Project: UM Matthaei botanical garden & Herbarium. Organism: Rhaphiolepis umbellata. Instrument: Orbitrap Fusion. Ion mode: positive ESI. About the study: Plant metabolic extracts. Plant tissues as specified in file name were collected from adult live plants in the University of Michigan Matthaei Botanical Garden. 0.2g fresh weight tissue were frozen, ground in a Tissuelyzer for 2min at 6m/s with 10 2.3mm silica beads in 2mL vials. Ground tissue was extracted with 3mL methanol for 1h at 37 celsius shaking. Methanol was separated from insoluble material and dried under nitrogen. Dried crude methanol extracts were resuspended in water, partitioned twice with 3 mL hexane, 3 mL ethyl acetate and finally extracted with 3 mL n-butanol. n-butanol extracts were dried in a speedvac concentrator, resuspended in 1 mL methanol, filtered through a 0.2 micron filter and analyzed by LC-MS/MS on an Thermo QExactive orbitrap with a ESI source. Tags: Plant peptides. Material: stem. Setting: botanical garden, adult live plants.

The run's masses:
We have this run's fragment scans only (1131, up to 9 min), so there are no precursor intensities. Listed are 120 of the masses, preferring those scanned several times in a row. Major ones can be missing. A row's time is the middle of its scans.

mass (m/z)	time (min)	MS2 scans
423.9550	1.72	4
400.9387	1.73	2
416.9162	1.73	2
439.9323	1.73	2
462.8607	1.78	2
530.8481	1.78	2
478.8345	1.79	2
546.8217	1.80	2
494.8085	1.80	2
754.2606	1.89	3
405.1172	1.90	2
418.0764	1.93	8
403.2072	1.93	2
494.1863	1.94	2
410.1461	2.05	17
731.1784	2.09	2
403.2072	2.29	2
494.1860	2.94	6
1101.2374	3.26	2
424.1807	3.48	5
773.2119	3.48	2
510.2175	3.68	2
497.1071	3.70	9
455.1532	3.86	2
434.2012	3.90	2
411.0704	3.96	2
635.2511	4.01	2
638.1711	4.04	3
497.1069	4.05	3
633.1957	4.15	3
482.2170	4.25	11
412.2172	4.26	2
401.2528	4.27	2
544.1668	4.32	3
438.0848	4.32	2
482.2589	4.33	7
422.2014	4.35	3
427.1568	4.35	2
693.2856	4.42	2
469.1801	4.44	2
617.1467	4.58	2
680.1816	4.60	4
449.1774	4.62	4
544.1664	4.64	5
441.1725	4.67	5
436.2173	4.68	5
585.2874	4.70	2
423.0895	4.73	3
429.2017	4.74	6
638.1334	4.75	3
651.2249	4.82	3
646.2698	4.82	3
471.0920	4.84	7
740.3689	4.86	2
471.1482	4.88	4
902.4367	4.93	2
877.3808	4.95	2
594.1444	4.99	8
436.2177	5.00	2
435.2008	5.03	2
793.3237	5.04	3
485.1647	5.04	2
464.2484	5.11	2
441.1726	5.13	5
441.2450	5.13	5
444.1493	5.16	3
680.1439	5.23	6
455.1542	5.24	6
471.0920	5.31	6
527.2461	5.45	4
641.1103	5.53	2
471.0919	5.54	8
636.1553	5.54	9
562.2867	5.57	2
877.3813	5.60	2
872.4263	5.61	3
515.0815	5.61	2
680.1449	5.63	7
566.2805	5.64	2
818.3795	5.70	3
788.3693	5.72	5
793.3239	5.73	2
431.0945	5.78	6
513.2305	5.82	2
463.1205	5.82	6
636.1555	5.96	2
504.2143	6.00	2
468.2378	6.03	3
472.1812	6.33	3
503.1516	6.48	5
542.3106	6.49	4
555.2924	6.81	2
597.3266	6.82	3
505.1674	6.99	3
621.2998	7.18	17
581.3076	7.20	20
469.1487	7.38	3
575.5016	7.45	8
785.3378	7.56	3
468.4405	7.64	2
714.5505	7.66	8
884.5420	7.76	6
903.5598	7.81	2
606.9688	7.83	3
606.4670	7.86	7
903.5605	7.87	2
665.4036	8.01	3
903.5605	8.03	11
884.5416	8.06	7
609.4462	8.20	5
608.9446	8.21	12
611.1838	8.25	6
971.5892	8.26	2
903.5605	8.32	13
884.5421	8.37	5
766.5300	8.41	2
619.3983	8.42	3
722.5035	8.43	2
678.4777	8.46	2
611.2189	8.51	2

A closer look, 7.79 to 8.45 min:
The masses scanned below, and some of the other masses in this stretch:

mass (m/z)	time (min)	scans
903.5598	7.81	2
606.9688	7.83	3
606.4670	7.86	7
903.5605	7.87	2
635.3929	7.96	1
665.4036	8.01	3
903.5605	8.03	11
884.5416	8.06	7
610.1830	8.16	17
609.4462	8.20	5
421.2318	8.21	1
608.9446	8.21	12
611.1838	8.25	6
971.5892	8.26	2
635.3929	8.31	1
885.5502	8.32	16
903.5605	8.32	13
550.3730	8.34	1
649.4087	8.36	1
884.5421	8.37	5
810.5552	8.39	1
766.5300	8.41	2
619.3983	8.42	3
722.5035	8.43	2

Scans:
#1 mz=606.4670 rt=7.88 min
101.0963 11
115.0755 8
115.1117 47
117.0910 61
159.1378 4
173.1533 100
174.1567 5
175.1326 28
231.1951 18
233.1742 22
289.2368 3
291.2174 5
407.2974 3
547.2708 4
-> Small ions: 173.1533 C10H21O2+, 117.0910 C6H13O2+, 115.1117 C7H15O+, 115.0755 C6H11O2+, 101.0963 C6H13O+.

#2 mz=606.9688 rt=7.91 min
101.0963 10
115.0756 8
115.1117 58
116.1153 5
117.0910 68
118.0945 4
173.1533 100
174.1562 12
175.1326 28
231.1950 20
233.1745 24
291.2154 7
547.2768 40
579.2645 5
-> Small ions: 173.1533 C10H21O2+, 117.0910 C6H13O2+, 115.1117 C7H15O+, 115.0756 C6H11O2+, 101.0963 C6H13O+.

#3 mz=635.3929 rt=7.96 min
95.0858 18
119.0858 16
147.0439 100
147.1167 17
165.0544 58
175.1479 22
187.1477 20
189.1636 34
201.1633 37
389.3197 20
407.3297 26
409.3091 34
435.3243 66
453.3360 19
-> Ion C39H55O7+, likely [M+H]+ of C39H54O7; structure open.
Peaks:
95.0858: C7H11+
119.0858: C9H11+
147.0439: C9H7O2+
147.1167: C11H15+
165.0544: C9H9O3+
175.1479: C13H19+
187.1477: C14H19+
189.1636: C14H21+
201.1633: C15H21+
389.3197: C29H41+
407.3297: C29H43O+
409.3091: C28H41O2+
435.3243: C30H43O2+
453.3360: C30H45O3+ (C9H10O4 lost)

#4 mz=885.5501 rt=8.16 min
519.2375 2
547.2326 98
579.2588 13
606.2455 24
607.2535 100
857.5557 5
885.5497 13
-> Tentatively Pheophytin-b, C=Cc1c(C)c2cc3nc(c4c5[nH]c(cc6nc(cc1[nH]2)C(C=O)=C6CC)c(C)c5C(=O)C4C(=O)OC)C(CCC(=O)OCC=C(C)CCCC(C)CCCC(C)CCCC(C)C)C3C or a related isomer (C55H72N4O6, [M+H]+).
Peaks:
547.2326: C33H31N4O4+
579.2588: C34H35N4O5+
606.2455: C35H34N4O6+•
607.2535: C35H35N4O6+
857.5557: C54H73N4O5+ (CO lost)
885.5497: C55H73N4O6+ (precursor)

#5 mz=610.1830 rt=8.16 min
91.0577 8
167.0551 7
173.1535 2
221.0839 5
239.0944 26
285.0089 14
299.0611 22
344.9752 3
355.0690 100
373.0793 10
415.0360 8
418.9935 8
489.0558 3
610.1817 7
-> Likely siloxane background ion.

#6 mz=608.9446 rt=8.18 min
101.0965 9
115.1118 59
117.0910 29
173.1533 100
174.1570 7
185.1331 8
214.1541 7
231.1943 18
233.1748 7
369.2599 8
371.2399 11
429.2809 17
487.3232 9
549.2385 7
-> Small ions: 173.1533 C10H21O2+, 117.0910 C6H13O2+, 115.1118 C7H15O+.

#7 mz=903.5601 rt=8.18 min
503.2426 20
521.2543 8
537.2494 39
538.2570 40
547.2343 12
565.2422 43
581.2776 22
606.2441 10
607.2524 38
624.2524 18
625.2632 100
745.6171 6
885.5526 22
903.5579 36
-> Tentatively C=Cc1c(C)c2cc3nc(c4c5nc(cc6[nH]c(cc1[nH]2)c(C)c6CC)C(C)=C5C(=O)OC4(O)C(=O)OC)C(CCC(=O)OCC=C(C)CCCC(C)CCCC(C)CCCC(C)C)C3C or a related isomer (C55H74N4O7, [M+H]+).
Peaks:
521.2543: C32H33N4O3+
537.2494: C32H33N4O4+
538.2570: C34H36NO5+
547.2343: C33H31N4O4+
565.2422: C33H33N4O5+
581.2776: C36H39NO6+•
625.2632: C35H37N4O7+
885.5526: C55H73N4O6+ (H2O lost)
903.5579: C55H75N4O7+ (precursor)

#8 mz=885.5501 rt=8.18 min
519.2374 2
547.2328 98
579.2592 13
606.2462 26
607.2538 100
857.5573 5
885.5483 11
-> Tentatively Pheophytin-b, C=Cc1c(C)c2cc3nc(c4c5[nH]c(cc6nc(cc1[nH]2)C(C=O)=C6CC)c(C)c5C(=O)C4C(=O)OC)C(CCC(=O)OCC=C(C)CCCC(C)CCCC(C)CCCC(C)C)C3C or a related isomer (C55H72N4O6, [M+H]+).
Peaks:
547.2328: C33H31N4O4+
579.2592: C34H35N4O5+
606.2462: C35H34N4O6+•
607.2538: C35H35N4O6+
857.5573: C54H73N4O5+ (CO lost)
885.5483: C55H73N4O6+ (precursor)

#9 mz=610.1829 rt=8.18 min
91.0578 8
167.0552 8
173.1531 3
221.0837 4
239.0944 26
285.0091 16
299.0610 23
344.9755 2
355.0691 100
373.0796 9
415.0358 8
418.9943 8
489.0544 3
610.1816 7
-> Likely siloxane background ion.

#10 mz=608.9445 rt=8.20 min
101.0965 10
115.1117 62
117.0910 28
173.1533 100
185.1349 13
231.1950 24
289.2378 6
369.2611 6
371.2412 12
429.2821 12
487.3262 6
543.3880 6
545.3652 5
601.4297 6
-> Small ions: 173.1533 C10H21O2+, 117.0910 C6H13O2+, 115.1117 C7H15O+.

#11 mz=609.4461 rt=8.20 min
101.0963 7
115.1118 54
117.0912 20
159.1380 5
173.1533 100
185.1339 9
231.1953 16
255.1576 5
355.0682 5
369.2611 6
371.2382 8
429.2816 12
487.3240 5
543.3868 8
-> Small ions: 173.1533 C10H21O2+, 117.0912 C6H13O2+, 115.1118 C7H15O+, 101.0963 C6H13O+.

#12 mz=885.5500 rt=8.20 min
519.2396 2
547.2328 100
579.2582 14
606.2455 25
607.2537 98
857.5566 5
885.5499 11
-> Tentatively Pheophytin-b, C=Cc1c(C)c2cc3nc(c4c5[nH]c(cc6nc(cc1[nH]2)C(C=O)=C6CC)c(C)c5C(=O)C4C(=O)OC)C(CCC(=O)OCC=C(C)CCCC(C)CCCC(C)CCCC(C)C)C3C or a related isomer (C55H72N4O6, [M+H]+).
Peaks:
547.2328: C33H31N4O4+
579.2582: C34H35N4O5+
606.2455: C35H34N4O6+•
607.2537: C35H35N4O6+
857.5566: C54H73N4O5+ (CO lost)
885.5499: C55H73N4O6+ (precursor)

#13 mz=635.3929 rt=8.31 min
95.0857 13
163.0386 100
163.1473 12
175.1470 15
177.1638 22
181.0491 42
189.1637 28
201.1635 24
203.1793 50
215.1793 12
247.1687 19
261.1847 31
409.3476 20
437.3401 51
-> Tentatively CC1(C)CCC2(C(=O)O)CCC3(C)C(=CCC4C5(C)CC(O)C(OC(=O)C=Cc6ccc(O)c(O)c6)C(C)(C)C5CCC43C)C2C1 or a related isomer (C39H54O7, [M+H]+).
Peaks:
95.0857: C7H11+
163.0386: C9H7O3+
163.1473: C12H19+
175.1470: C13H19+
177.1638: C13H21+
181.0491: C9H9O4+
189.1637: C14H21+
201.1635: C15H21+
203.1793: C15H23+
215.1793: C16H23+
247.1687: C16H23O2+
261.1847: C17H25O2+
437.3401: C30H45O2+ (C9H10O5 lost)

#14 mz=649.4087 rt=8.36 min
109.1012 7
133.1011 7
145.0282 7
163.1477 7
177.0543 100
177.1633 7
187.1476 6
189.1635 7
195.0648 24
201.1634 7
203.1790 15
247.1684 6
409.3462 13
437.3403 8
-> Tentatively Eucalyptolic acid, COc1cc(C=CC(=O)OC2C(O)CC3(C)C(CCC4(C)C3CC=C3C5CC(C)(C)CCC5(C(=O)O)CCC34C)C2(C)C)ccc1O or a related isomer (C40H56O7, [M+H]+).
Peaks:
109.1012: C8H13+
133.1011: C10H13+
145.0282: C9H5O2+
163.1477: C12H19+
177.0543: C10H9O3+
177.1633: C13H21+
187.1476: C14H19+
189.1635: C14H21+
195.0648: C10H11O4+
201.1634: C15H21+
203.1790: C15H23+
247.1684: C16H23O2+
409.3462: C29H45O+
437.3403: C30H45O2+

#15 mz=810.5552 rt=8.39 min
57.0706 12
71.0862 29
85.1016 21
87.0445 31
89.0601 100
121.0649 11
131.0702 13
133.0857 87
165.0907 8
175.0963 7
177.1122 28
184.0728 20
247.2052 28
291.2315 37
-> Ion C41H80NO14+, likely [M+NH4]+ of C41H76O14; structure open.
Possible structures for C41H76O14 [M+NH4]+ (probability):
CCCCCCCCCc1ccc(OCCOCCOCCOCCOCCOCCOCCOCCOCCOCCOCCOCCOCCO)cc1 (0.46)
CCCCCCC(C)(C)c1ccc(OCCOCCOCCOCCOCCOCCOCCOCCOCCOCCOCCOCCOCCO)cc1 (0.07)
CCC(C)CCC(CC)c1ccc(OCCOCCOCCOCCOCCOCCOCCOCCOCCOCCOCCOCCOCCO)cc1 (0.05)
CCCCCC(C)(CC)c1ccc(OCCOCCOCCOCCOCCOCCOCCOCCOCCOCCOCCOCCOCCO)cc1 (0.04)
not listed (0.38)
Peaks:
57.0706: C4H9+
71.0862: C5H11+
85.1016: C6H13+
87.0445: C4H7O2+
89.0601: C4H9O2+
121.0649: C8H9O+
131.0702: C6H11O3+
133.0857: C6H13O3+
165.0907: C10H13O2+
175.0963: C8H15O4+
177.1122: C8H17O4+
247.2052: C17H27O+
291.2315: C19H31O2+

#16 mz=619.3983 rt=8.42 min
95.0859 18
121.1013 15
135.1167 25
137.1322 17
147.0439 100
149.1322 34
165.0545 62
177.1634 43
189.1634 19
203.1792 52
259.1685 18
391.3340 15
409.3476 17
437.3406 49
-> Tentatively 3-O-cis-Coumaroylmaslinic acid, CC1(C)CCC2(C(=O)O)CCC3(C)C(=CCC4C5(C)CC(O)C(OC(=O)C=Cc6ccc(O)cc6)C(C)(C)C5CCC43C)C2C1 or a related isomer (C39H54O6, [M+H]+). Class: Prenol lipids.
Possible structures for C39H54O6 [M+H]+ (probability):
3-O-cis-Coumaroylmaslinic acid, CC1(C)CCC2(C(=O)O)CCC3(C)C(=CCC4C5(C)CC(O)C(OC(=O)C=Cc6ccc(O)cc6)C(C)(C)C5CCC43C)C2C1 (0.17)
CC1CCC2(C(=O)O)CCC3(C)C(=CCC4C5(C)CC(O)C(OC(=O)C=Cc6ccc(O)cc6)C(C)(C)C5CCC43C)C2C1C (0.09)
not listed (0.74)
Peaks:
95.0859: C7H11+
121.1013: C9H13+
135.1167: C10H15+
137.1322: C10H17+
147.0439: C9H7O2+
149.1322: C11H17+
165.0545: C9H9O3+
177.1634: C13H21+
189.1634: C14H21+
203.1792: C15H23+
259.1685: C17H23O2+
437.3406: C30H45O2+ (C9H10O4 lost)

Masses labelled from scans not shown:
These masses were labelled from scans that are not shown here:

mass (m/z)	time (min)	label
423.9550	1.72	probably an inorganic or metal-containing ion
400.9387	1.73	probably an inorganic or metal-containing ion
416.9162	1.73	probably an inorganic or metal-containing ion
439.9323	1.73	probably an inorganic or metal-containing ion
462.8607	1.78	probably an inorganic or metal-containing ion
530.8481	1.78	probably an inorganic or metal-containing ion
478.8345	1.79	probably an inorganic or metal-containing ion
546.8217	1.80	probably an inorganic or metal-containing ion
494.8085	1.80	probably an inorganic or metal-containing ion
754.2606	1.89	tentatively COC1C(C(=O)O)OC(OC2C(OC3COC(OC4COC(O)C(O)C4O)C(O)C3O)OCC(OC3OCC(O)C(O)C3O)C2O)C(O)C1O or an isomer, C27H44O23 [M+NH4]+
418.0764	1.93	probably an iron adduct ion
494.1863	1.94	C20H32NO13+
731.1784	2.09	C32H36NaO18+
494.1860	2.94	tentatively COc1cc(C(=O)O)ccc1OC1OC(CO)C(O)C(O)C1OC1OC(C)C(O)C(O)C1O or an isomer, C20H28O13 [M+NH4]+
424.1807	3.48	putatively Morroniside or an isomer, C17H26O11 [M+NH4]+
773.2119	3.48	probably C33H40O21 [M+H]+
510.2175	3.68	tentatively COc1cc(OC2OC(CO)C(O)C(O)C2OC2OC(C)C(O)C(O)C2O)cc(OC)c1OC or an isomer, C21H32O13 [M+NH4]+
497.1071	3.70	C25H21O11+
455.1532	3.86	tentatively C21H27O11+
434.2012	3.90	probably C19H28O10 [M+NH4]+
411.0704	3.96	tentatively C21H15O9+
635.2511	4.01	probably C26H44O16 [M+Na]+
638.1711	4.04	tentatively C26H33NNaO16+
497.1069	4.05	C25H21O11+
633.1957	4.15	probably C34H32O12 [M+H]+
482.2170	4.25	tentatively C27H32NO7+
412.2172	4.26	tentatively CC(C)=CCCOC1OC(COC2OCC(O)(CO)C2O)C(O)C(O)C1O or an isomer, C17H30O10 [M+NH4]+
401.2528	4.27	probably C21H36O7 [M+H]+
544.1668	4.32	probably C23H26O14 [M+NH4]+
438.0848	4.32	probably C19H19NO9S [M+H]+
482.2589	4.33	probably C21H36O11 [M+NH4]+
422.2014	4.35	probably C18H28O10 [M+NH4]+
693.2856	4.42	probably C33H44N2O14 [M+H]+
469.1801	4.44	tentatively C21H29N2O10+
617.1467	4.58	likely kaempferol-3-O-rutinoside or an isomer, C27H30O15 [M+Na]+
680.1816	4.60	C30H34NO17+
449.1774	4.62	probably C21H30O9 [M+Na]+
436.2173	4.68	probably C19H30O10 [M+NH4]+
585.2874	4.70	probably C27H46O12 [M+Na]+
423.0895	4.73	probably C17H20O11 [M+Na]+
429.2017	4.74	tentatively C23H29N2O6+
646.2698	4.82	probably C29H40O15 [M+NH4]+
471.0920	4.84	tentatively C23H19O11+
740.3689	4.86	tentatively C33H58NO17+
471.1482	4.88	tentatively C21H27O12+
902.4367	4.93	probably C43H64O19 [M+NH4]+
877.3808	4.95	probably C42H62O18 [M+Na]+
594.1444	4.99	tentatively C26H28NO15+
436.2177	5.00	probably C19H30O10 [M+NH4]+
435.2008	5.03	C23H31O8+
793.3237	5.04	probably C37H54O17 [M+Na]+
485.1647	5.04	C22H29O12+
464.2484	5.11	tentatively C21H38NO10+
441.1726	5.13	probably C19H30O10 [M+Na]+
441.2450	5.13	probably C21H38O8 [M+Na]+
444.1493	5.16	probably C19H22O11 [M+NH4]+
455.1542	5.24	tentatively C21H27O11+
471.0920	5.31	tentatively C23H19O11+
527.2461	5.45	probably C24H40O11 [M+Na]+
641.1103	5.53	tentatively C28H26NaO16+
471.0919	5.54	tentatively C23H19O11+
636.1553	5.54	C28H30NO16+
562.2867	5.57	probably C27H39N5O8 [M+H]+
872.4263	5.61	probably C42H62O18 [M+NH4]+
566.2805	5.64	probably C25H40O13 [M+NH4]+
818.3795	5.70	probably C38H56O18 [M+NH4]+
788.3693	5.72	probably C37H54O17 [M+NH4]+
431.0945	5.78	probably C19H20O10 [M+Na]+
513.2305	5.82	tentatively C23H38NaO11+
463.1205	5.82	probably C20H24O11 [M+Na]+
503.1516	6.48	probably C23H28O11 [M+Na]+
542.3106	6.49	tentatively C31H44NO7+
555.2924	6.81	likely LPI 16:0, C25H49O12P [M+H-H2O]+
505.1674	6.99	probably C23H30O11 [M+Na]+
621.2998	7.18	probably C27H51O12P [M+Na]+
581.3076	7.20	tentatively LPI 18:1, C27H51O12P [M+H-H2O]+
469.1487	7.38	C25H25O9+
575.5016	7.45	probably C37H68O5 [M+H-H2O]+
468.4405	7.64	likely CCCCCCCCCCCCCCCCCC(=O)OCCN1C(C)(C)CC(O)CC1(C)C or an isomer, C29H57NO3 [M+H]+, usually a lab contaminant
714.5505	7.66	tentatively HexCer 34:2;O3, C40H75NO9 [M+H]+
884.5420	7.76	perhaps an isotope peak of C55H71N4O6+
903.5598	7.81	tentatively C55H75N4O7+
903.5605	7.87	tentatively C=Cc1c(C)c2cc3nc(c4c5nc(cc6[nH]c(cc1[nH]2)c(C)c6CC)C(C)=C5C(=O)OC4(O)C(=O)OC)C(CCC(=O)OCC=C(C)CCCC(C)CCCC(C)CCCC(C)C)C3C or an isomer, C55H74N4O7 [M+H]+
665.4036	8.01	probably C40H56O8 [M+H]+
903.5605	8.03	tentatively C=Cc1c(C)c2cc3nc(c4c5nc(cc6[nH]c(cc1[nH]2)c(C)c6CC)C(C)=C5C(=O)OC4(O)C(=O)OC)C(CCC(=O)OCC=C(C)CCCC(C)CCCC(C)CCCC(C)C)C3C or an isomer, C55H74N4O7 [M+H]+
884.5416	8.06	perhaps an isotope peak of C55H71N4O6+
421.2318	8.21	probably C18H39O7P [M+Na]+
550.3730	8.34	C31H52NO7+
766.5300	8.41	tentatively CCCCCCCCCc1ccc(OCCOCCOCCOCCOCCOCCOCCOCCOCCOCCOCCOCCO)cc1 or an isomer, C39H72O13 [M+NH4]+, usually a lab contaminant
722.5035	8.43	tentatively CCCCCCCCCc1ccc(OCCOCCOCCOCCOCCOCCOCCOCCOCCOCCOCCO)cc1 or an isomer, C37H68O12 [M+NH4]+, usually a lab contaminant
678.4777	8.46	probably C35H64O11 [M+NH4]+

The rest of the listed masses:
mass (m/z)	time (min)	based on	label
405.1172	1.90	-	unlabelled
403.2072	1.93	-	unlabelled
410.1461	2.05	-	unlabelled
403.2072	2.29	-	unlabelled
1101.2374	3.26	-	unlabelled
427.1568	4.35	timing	probably [M+Na]+ of the molecule that gives 422.2014 (C18H28O10)
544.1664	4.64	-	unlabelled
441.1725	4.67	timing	probably [M+Na]+ of the molecule that gives 436.2173 (C19H30O10)
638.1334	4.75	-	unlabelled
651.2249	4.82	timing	probably [M+Na]+ of the molecule that gives 646.2698 (C29H40O15)
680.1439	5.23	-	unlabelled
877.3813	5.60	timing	probably [M+Na]+ of the molecule that gives 872.4263 (C42H62O18)
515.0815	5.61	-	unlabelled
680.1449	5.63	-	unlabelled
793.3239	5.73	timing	probably [M+Na]+ of the molecule that gives 788.3693 (C37H54O17)
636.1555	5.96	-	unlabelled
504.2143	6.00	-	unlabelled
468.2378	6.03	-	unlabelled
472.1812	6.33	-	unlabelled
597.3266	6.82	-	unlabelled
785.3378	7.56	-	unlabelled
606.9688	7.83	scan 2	unlabelled
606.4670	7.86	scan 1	unlabelled
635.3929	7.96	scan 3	probably C39H54O7 [M+H]+
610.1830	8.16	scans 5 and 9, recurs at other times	probably a siloxane background ion (perhaps background, or a peak's tail)
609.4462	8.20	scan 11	unlabelled
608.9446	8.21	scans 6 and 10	unlabelled
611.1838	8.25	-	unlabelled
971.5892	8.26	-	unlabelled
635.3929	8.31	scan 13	tentatively CC1(C)CCC2(C(=O)O)CCC3(C)C(=CCC4C5(C)CC(O)C(OC(=O)C=Cc6ccc(O)c(O)c6)C(C)(C)C5CCC43C)C2C1 or an isomer, C39H54O7 [M+H]+
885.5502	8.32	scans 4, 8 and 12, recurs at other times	tentatively Pheophytin-b or an isomer, C55H72N4O6 [M+H]+ (perhaps background, or a peak's tail)
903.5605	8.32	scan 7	tentatively C=Cc1c(C)c2cc3nc(c4c5nc(cc6[nH]c(cc1[nH]2)c(C)c6CC)C(C)=C5C(=O)OC4(O)C(=O)OC)C(CCC(=O)OCC=C(C)CCCC(C)CCCC(C)CCCC(C)C)C3C or an isomer, C55H74N4O7 [M+H]+
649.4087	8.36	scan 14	tentatively Eucalyptolic acid or an isomer, C40H56O7 [M+H]+
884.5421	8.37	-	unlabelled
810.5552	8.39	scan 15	probably C41H76O14 [M+NH4]+
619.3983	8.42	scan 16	tentatively 3-O-cis-Coumaroylmaslinic acid or an isomer, C39H54O6 [M+H]+
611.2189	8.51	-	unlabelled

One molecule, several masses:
- At 4.35 min, 2 masses probably come from one molecule, C18H28O10: 422.2014 [M+NH4]+ and 427.1568 [M+Na]+.
- At 4.68 min, 2 masses probably come from one molecule, C19H30O10: 436.2173 [M+NH4]+ and 441.1725 [M+Na]+.
- At 4.82 min, 2 masses probably come from one molecule, C29H40O15: 646.2698 [M+NH4]+ and 651.2249 [M+Na]+.
- At 5.61 min, 2 masses probably come from one molecule, C42H62O18: 872.4263 [M+NH4]+ and 877.3813 [M+Na]+.
- At 5.72 min, 2 masses probably come from one molecule, C37H54O17: 788.3693 [M+NH4]+ and 793.3239 [M+Na]+.